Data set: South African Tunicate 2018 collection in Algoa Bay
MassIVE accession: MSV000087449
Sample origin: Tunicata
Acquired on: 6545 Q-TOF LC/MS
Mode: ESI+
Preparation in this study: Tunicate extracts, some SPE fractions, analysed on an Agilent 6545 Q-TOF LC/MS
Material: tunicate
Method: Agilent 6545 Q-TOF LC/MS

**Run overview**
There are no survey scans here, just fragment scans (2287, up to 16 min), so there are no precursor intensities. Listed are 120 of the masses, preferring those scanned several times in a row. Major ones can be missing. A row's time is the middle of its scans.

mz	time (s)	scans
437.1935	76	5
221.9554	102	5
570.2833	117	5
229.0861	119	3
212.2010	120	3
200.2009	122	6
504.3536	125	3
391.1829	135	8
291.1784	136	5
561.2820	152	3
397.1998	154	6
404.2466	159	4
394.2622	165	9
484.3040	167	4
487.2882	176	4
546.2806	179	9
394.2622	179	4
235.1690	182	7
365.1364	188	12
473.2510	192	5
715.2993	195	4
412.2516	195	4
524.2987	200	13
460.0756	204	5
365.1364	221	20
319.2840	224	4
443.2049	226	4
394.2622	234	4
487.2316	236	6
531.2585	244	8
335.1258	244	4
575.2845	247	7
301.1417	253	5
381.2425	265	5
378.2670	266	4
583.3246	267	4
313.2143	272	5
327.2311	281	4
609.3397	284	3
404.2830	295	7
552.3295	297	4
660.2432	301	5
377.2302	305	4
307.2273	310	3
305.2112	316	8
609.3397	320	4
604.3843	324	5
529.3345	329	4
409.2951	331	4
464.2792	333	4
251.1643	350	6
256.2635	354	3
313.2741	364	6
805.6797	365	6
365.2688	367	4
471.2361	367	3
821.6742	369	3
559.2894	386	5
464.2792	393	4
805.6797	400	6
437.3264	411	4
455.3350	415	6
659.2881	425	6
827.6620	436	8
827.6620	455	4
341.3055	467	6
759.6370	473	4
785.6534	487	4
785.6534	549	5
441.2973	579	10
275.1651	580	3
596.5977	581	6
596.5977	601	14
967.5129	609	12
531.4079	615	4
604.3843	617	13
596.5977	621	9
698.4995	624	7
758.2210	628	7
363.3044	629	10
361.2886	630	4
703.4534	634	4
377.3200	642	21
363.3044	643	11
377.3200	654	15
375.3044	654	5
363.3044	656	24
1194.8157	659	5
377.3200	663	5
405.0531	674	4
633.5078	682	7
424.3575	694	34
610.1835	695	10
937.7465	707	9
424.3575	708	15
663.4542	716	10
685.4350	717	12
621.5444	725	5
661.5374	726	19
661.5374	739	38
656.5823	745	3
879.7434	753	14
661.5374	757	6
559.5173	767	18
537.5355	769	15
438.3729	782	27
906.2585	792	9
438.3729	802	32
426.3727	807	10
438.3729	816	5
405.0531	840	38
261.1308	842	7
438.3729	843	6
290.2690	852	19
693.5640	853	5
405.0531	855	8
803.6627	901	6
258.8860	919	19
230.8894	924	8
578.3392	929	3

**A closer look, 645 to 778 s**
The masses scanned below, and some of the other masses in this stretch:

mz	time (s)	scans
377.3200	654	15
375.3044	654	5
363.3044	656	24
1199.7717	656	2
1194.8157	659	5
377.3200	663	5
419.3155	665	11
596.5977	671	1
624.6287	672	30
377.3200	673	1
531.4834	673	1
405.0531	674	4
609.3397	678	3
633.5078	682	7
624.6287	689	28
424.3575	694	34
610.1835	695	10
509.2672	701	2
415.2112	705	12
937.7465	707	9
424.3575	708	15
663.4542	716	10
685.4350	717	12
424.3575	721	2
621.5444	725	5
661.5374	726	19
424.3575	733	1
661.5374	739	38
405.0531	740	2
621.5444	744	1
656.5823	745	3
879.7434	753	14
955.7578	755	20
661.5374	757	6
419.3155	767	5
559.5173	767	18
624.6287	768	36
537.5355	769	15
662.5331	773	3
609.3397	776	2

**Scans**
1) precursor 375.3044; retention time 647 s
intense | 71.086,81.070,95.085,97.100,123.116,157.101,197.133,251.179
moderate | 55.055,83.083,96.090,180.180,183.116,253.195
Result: Tentative composition C28H39+. This scan alone may not settle the call.
Assigned peaks: 253.195 = C19H25+; 251.179 = C19H23+; 197.133 = C15H17+; 183.116 = C14H15+; 157.101 = C12H13+; 123.116 = C9H15+; 97.100 = C7H13+; 95.085 = C7H11+; 81.070 = C6H9+; 71.086 = C5H11+; 55.055 = C4H7+

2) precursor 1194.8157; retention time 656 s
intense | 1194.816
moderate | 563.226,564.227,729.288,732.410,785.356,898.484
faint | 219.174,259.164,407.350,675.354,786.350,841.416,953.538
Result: Tentative composition C73H112NO12+. Class: Carboxylic acids and derivatives. Another ion of the same compound would help confirm this.
Assigned peaks: 1194.816 = precursor; 953.538 = C57H77O12+; 898.484 = C53H70O12+•; 841.416 = C49H61O12+; 786.350 = C44H52NO12+; 785.356 = C45H53O12+; 732.410 = C43H58NO9+; 729.288 = C41H45O12+; 675.354 = C40H51O9+; 407.350 = C26H47O3+; 219.174 = C15H23O+

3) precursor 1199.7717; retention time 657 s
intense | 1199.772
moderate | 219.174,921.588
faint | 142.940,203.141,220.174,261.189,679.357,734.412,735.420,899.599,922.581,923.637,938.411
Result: Likely Antioxidant 1010, CC(C)(C)c1cc(CCC(=O)OCC(COC(=O)CCc2cc(C(C)(C)C)c(O)c(C(C)(C)C)c2)(COC(=O)CCc2cc(C(C)(C)C)c(O)c(C(C)(C)C)c2)COC(=O)CCc2cc(C(C)(C)C)c(O)c(C(C)(C)C)c2)cc(C(C)(C)C)c1O (C73H108O12, [M+Na]+). Class: Carboxylic acids and derivatives.
Possible structures for C73H108O12 [M+Na]+ (probability): Antioxidant 1010, CC(C)(C)c1cc(CCC(=O)OCC(COC(=O)CCc2cc(C(C)(C)C)c(O)c(C(C)(C)C)c2)(COC(=O)CCc2cc(C(C)(C)C)c(O)c(C(C)(C)C)c2)COC(=O)CCc2cc(C(C)(C)C)c(O)c(C(C)(C)C)c2)cc(C(C)(C)C)c1O 87%; something else 13%
Assigned peaks: 1199.772 = precursor; 735.420 = C45H60NaO7+; 734.412 = C45H59NaO7+•; 219.174 = C15H23O+ from *Cc1cc(C(C)(C)C)c(O)c(C(C)(C)C)c1; 203.141 = C12H20NaO+

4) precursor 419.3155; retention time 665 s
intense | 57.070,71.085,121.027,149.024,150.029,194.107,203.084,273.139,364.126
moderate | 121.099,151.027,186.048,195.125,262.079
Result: Tentatively Diisononyl phthalate, CC(C)CCCCCCOC(=O)c1ccccc1C(=O)OCCCCCCC(C)C or a related isomer (C26H42O4, [M+H]+).

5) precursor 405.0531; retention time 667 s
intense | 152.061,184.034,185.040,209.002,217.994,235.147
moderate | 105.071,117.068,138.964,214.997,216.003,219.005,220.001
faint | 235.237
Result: Ion C24H18ClS2+, likely [M]+ of C24H18ClS2; structure open. This scan alone may not settle the call.
Assigned peaks: 217.994 = C12H7ClS+•; 184.034 = C12H8S+•; 152.061 = C12H8+•; 105.071 = C8H9+

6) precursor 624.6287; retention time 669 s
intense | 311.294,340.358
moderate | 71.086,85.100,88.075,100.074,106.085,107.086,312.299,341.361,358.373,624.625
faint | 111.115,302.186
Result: Tentatively 2-[2-hydroxyethyl(octadecyl)amino]ethyl octadecanoate, CCCCCCCCCCCCCCCCCCN(CCO)CCOC(=O)CCCCCCCCCCCCCCCCC or a related isomer (C40H81NO3, [M+H]+). Class: Fatty Acyls.
Assigned peaks: 624.625 = precursor; 340.358 = C22H46NO+; 311.294 = C20H39O2+; 107.086 = C8H11+; 88.075 = C4H10NO+; 85.100 = C6H13+; 71.086 = C5H11+

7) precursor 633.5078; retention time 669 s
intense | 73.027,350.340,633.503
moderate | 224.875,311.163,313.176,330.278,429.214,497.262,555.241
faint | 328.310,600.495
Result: Tentative composition C34H69N2O8+. This scan alone may not settle the call.
Possible structures for C34H68N2O8 [M+H]+ (probability): rhizochalin, CC(N)C(O)CCCCCCCC(=O)CCCCCCCCCCCCCCC(OC1OC(CO)C(O)C(O)C1O)C(C)N 25%; something else 75%
Assigned peaks: 633.503 = precursor; 350.340 = C23H44NO+; 330.278 = C22H36NO+; 313.176 = C15H25N2O5+; 311.163 = C20H23O3+

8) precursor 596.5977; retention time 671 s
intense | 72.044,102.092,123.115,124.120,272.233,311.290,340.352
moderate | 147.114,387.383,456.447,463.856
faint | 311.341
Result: Tentative composition C38H78NO3+.

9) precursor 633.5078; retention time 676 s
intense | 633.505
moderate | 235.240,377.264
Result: Tentative composition C34H69N2O8+. This scan alone may not settle the call.

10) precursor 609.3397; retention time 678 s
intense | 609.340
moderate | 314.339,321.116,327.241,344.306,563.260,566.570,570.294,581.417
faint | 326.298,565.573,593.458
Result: Tentative composition C34H50NaO8+. This scan alone may not settle the call.

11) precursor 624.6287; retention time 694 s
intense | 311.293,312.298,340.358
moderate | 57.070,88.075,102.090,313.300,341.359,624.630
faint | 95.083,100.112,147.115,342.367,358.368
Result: [M+H]+ of C40H81NO3; probably 2-[2-hydroxyethyl(octadecyl)amino]ethyl octadecanoate, CCCCCCCCCCCCCCCCCCN(CCO)CCOC(=O)CCCCCCCCCCCCCCCCC or a near isomer. Class: Fatty Acyls.
Assigned peaks: 624.630 = precursor; 340.358 = C22H46NO+; 311.293 = C20H39O2+; 88.075 = C4H10NO+; 57.070 = C4H9+

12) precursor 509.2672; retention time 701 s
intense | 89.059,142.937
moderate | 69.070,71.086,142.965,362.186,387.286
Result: Small ions: 89.059 C4H9O2+, 71.086 C5H11+, 69.070 C5H9+. Possible markers: 89.059 (polyethylene glycol unit).

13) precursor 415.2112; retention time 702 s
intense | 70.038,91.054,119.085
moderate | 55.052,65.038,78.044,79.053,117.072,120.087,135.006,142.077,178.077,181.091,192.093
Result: Tentative composition C24H31O6+.
Assigned peaks: 178.077 = C14H10+•; 119.085 = C9H11+; 91.054 = C7H7+; 65.038 = C5H5+

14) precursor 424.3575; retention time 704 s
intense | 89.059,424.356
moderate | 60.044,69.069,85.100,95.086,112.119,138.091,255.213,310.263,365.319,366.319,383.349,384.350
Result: Small ions: 138.091 C8H12NO+, 95.086 C7H11+, 89.059 C4H9O2+, 69.069 C5H9+, 60.044 C2H6NO+. Possible markers: 89.059 (polyethylene glycol unit).

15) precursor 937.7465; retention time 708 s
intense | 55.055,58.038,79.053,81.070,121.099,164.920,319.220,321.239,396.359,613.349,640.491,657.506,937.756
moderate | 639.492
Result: Tentative composition C57H102NaO8+. Another ion of the same compound would help confirm this.
Assigned peaks: 937.756 = precursor; 321.239 = C18H34NaO3+; 81.070 = C6H9+

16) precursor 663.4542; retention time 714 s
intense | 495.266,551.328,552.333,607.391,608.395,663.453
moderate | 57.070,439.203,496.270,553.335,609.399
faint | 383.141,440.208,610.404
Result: Tris(2,4-di-tert-butylphenyl)phosphate, C42H63O4P, [M+H]+, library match (level 2). SMILES CC(C)(C)c1ccc(OP(=O)(Oc2ccc(C(C)(C)C)cc2C(C)(C)C)Oc2ccc(C(C)(C)C)cc2C(C)(C)C)c(C(C)(C)C)c1 A positional isomer or stereoisomer could give the same spectrum.
Assigned peaks: 663.453 = precursor; 608.395 = C38H57O4P+•; 607.391 = C38H56O4P+; 551.328 = C34H48O4P+; 495.266 = C30H40O4P+; 439.203 = C26H32O4P+; 383.141 = C22H24O4P+

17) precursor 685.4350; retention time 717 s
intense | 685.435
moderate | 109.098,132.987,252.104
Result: Appears at about the same time as scan 16, and together they fit one molecule, C42H63O4P, as [M+H]+ there and [M+Na]+ here. Likely Tris(2,4-di-tert-butylphenyl)phosphate, CC(C)(C)c1ccc(OP(=O)(Oc2ccc(C(C)(C)C)cc2C(C)(C)C)Oc2ccc(C(C)(C)C)cc2C(C)(C)C)c(C(C)(C)C)c1 (C42H63O4P, [M+Na]+). Class: Organic phosphoric acids and derivatives. Another ion of the same compound would help confirm this.

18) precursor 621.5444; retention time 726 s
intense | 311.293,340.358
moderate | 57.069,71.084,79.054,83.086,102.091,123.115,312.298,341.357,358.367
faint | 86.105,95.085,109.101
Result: Tentative composition C39H73O5+. This scan alone may not settle the call. Much of the strong signal is not assigned to this ion.

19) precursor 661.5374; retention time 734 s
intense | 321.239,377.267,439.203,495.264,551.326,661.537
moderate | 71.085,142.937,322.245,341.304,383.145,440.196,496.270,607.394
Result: Tentative composition C39H74NaO6+. Much of the strong signal is not assigned to this ion.

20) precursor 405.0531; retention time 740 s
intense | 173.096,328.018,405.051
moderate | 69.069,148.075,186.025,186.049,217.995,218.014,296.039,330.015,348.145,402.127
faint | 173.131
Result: Tentative composition C24H18ClS2+. This scan alone may not settle the call.

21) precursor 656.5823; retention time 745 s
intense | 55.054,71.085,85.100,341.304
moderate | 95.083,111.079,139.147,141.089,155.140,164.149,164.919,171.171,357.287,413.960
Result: Ion C39H78NO6+, likely [M+NH4]+ of C39H74O6; structure open. Class: Glycerolipids.
Assigned peaks: 341.304 = C21H41O3+; 85.100 = C6H13+; 71.085 = C5H11+; 55.054 = C4H7+

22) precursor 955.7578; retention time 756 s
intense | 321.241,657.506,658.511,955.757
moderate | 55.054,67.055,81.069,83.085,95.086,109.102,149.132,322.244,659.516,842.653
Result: Tentative composition C57H104NaO9+.
Assigned peaks: 955.757 = precursor; 149.132 = C11H17+; 95.086 = C7H11+; 83.085 = C6H11+; 81.069 = C6H9+; 55.054 = C4H7+

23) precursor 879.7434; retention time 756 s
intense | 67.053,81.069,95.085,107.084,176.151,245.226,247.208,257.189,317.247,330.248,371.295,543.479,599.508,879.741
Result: Tentative composition C57H99O6+.
Assigned peaks: 879.741 = precursor; 543.479 = C36H63O3+; 371.295 = C25H39O2+; 317.247 = C21H33O2+; 257.189 = C18H25O+; 245.226 = C18H29+; 95.085 = C7H11+; 81.069 = C6H9+; 67.053 = C5H7+

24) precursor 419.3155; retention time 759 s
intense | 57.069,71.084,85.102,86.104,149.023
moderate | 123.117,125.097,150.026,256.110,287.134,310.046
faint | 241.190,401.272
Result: Ion C26H43O4+, likely [M+H]+ of C26H42O4; structure open. Class: Benzene and substituted derivatives. This scan alone may not settle the call.
Assigned peaks: 149.023 = C8H5O3+; 125.097 = C8H13O+; 123.117 = C9H15+; 85.102 = C6H13+; 57.069 = C4H9+

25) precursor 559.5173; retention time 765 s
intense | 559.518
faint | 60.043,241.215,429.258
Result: Tentatively N-[2-(hexadecanoylamino)ethyl]hexadecanamide, CCCCCCCCCCCCCCCC(=O)NCCNC(=O)CCCCCCCCCCCCCCC or a related isomer (C34H68N2O2, [M+Na]+). Class: Fatty Acyls. Another ion of the same compound would help confirm this.
Assigned peaks: 559.518 = precursor; 241.215 = C15H29O2+; 60.043 = C2H6NO+

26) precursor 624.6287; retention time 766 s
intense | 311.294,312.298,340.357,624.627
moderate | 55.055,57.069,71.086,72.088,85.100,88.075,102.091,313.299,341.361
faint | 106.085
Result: Tentatively 2-[2-hydroxyethyl(octadecyl)amino]ethyl octadecanoate, CCCCCCCCCCCCCCCCCCN(CCO)CCOC(=O)CCCCCCCCCCCCCCCCC or a related isomer (C40H81NO3, [M+H]+). Class: Fatty Acyls.
Assigned peaks: 624.627 = precursor; 340.357 = C22H46NO+; 311.294 = C20H39O2+; 102.091 = C5H12NO+; 88.075 = C4H10NO+; 85.100 = C6H13+; 71.086 = C5H11+; 57.069 = C4H9+; 55.055 = C4H7+

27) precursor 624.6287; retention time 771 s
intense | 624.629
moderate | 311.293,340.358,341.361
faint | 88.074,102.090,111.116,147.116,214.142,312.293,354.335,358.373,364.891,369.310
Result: The ion is C40H82NO3+. This scan alone may not settle the call.
Possible structures for C40H81NO3 [M+H]+ (probability): 2-[2-hydroxyethyl(octadecyl)amino]ethyl octadecanoate, CCCCCCCCCCCCCCCCCCN(CCO)CCOC(=O)CCCCCCCCCCCCCCCCC 24%; something else 76%
Assigned peaks: 624.629 = precursor; 354.335 = C22H44NO2+; 340.358 = C22H46NO+; 311.293 = C20H39O2+; 111.116 = C8H15+

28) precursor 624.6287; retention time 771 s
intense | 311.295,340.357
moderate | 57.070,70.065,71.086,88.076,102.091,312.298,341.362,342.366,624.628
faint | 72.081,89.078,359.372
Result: Tentatively 2-[2-hydroxyethyl(octadecyl)amino]ethyl octadecanoate, CCCCCCCCCCCCCCCCCCN(CCO)CCOC(=O)CCCCCCCCCCCCCCCCC or a related isomer (C40H81NO3, [M+H]+). Class: Fatty Acyls.
Assigned peaks: 624.628 = precursor; 340.357 = C22H46NO+; 311.295 = C20H39O2+; 102.091 = C5H12NO+; 88.076 = C4H10NO+; 72.081 = C4H10N+; 71.086 = C5H11+; 70.065 = C4H8N+; 57.070 = C4H9+

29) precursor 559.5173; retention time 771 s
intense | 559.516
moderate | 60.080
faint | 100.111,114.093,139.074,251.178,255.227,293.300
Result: Tentative composition C34H68N2NaO2+. Another ion of the same compound would help confirm this.

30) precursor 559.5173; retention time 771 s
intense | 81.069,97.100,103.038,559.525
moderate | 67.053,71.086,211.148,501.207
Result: Small ions: 103.038 C4H7O3+, 81.069 C6H9+, 71.086 C5H11+.

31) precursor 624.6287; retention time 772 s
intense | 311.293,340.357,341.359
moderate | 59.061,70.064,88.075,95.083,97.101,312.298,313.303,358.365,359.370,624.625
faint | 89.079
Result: The ion is C40H82NO3+. This scan alone may not settle the call.
Possible structures for C40H81NO3 [M+H]+ (probability): 2-[2-hydroxyethyl(octadecyl)amino]ethyl octadecanoate, CCCCCCCCCCCCCCCCCCN(CCO)CCOC(=O)CCCCCCCCCCCCCCCCC 24%; something else 76%
Assigned peaks: 624.625 = precursor; 340.357 = C22H46NO+; 311.293 = C20H39O2+; 97.101 = C7H13+

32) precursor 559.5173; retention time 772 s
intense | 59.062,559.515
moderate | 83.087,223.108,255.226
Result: Tentative composition C34H68N2NaO2+. Another ion of the same compound would help confirm this.

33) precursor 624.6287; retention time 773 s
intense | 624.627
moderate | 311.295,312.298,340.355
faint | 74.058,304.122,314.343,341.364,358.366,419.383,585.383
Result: Tentatively 2-[2-hydroxyethyl(octadecyl)amino]ethyl octadecanoate, CCCCCCCCCCCCCCCCCCN(CCO)CCOC(=O)CCCCCCCCCCCCCCCCC or a related isomer (C40H81NO3, [M+H]+). Class: Fatty Acyls.
Assigned peaks: 624.627 = precursor; 358.366 = C22H48NO2+; 340.355 = C22H46NO+; 314.343 = C20H44NO+; 311.295 = C20H39O2+

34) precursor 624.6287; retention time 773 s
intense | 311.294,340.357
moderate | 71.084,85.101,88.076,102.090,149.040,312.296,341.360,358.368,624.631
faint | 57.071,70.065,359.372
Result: [M+H]+ of C40H81NO3; probably 2-[2-hydroxyethyl(octadecyl)amino]ethyl octadecanoate, CCCCCCCCCCCCCCCCCCN(CCO)CCOC(=O)CCCCCCCCCCCCCCCCC or a near isomer. Class: Fatty Acyls.
Assigned peaks: 624.631 = precursor; 358.368 = C22H48NO2+; 340.357 = C22H46NO+; 311.294 = C20H39O2+; 88.076 = C4H10NO+; 85.101 = C6H13+

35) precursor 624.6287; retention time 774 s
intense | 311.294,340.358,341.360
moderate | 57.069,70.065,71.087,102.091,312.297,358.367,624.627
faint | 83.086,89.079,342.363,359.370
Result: [M+H]+ of C40H81NO3; probably 2-[2-hydroxyethyl(octadecyl)amino]ethyl octadecanoate, CCCCCCCCCCCCCCCCCCN(CCO)CCOC(=O)CCCCCCCCCCCCCCCCC or a near isomer.
Assigned peaks: 624.627 = precursor; 358.367 = C22H48NO2+; 340.358 = C22H46NO+; 311.294 = C20H39O2+; 102.091 = C5H12NO+; 83.086 = C6H11+; 70.065 = C4H8N+; 57.069 = C4H9+

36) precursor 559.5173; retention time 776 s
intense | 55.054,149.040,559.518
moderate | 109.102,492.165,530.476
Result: The ion is C34H68N2NaO2+. Class: Fatty Acyls. Another ion of the same compound would help confirm this.
Assigned peaks: 559.518 = precursor; 109.102 = C8H13+; 55.054 = C4H7+

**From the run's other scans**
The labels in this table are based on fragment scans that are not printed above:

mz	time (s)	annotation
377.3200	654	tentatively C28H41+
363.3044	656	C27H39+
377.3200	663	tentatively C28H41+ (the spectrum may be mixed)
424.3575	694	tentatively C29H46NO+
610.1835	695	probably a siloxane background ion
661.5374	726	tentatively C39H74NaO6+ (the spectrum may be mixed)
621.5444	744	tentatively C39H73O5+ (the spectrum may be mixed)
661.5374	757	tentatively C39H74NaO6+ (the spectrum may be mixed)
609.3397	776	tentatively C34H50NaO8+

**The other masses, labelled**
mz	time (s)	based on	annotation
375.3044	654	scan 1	tentatively C28H39+
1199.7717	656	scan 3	likely Antioxidant 1010, C73H108O12 [M+Na]+, usually a lab contaminant
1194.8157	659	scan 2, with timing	probably [M+NH4]+ of the molecule that gives 1199.7717 (likely Antioxidant 1010), usually a lab contaminant
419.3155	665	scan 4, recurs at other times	tentatively Diisononyl phthalate or an isomer, C26H42O4 [M+H]+, usually a lab contaminant (perhaps background, or a peak's tail)
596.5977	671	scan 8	tentatively C38H78NO3+
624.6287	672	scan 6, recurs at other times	tentatively 2-[2-hydroxyethyl(octadecyl)amino]ethyl octadecanoate or an isomer, C40H81NO3 [M+H]+, usually a lab contaminant (perhaps background, or a peak's tail)
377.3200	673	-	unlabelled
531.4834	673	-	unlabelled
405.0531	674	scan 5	probably C24H18ClS2 [M]+
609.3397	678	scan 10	tentatively C34H50NaO8+
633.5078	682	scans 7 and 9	tentatively C34H69N2O8+
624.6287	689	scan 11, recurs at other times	likely 2-[2-hydroxyethyl(octadecyl)amino]ethyl octadecanoate or an isomer, C40H81NO3 [M+H]+, usually a lab contaminant (perhaps background, or a peak's tail)
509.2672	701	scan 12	unlabelled
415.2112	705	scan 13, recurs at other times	tentatively C24H31O6+ (perhaps background, or a peak's tail)
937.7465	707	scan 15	tentatively C57H102NaO8+
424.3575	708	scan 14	unlabelled
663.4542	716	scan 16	putatively Tris(2,4-di-tert-butylphenyl)phosphate, C42H63O4P [M+H]+, usually a lab contaminant
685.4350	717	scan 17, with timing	probably [M+Na]+ of the molecule that gives 663.4542 (putatively Tris(2,4-di-tert-butylphenyl)phosphate), usually a lab contaminant
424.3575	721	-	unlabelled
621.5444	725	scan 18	tentatively C39H73O5+ (the spectrum may be mixed)
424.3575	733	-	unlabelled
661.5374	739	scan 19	tentatively C39H74NaO6+ (the spectrum may be mixed)
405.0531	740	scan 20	tentatively C24H18ClS2+
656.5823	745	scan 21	probably C39H74O6 [M+NH4]+
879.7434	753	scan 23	tentatively C57H99O6+
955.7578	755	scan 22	tentatively C57H104NaO9+
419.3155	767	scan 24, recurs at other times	probably C26H42O4 [M+H]+ (perhaps background, or a peak's tail)
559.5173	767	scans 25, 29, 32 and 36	tentatively N-[2-(hexadecanoylamino)ethyl]hexadecanamide or an isomer, C34H68N2O2 [M+Na]+, usually a lab contaminant
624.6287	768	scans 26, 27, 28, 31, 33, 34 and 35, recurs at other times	likely 2-[2-hydroxyethyl(octadecyl)amino]ethyl octadecanoate or an isomer, C40H81NO3 [M+H]+, usually a lab contaminant (perhaps background, or a peak's tail)
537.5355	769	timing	probably [M+H]+ of the molecule that gives 559.5173 (tentatively N-[2-(hexadecanoylamino)ethyl]hexadecanamide or an isomer), usually a lab contaminant
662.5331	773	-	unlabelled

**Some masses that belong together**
- At 656 s, 2 masses probably come from one molecule, likely Antioxidant 1010 (C73H108O12), usually a lab contaminant: 1199.7717 [M+Na]+ and 1194.8157 [M+NH4]+.
- At 716 s, 2 masses probably come from one molecule, putatively Tris(2,4-di-tert-butylphenyl)phosphate (C42H63O4P), usually a lab contaminant: 663.4542 [M+H]+ and 685.4350 [M+Na]+.
- At 767 s, 2 masses probably come from one molecule, tentatively N-[2-(hexadecanoylamino)ethyl]hexadecanamide or an isomer (C34H68N2O2), usually a lab contaminant: 559.5173 [M+Na]+ and 537.5355 [M+H]+.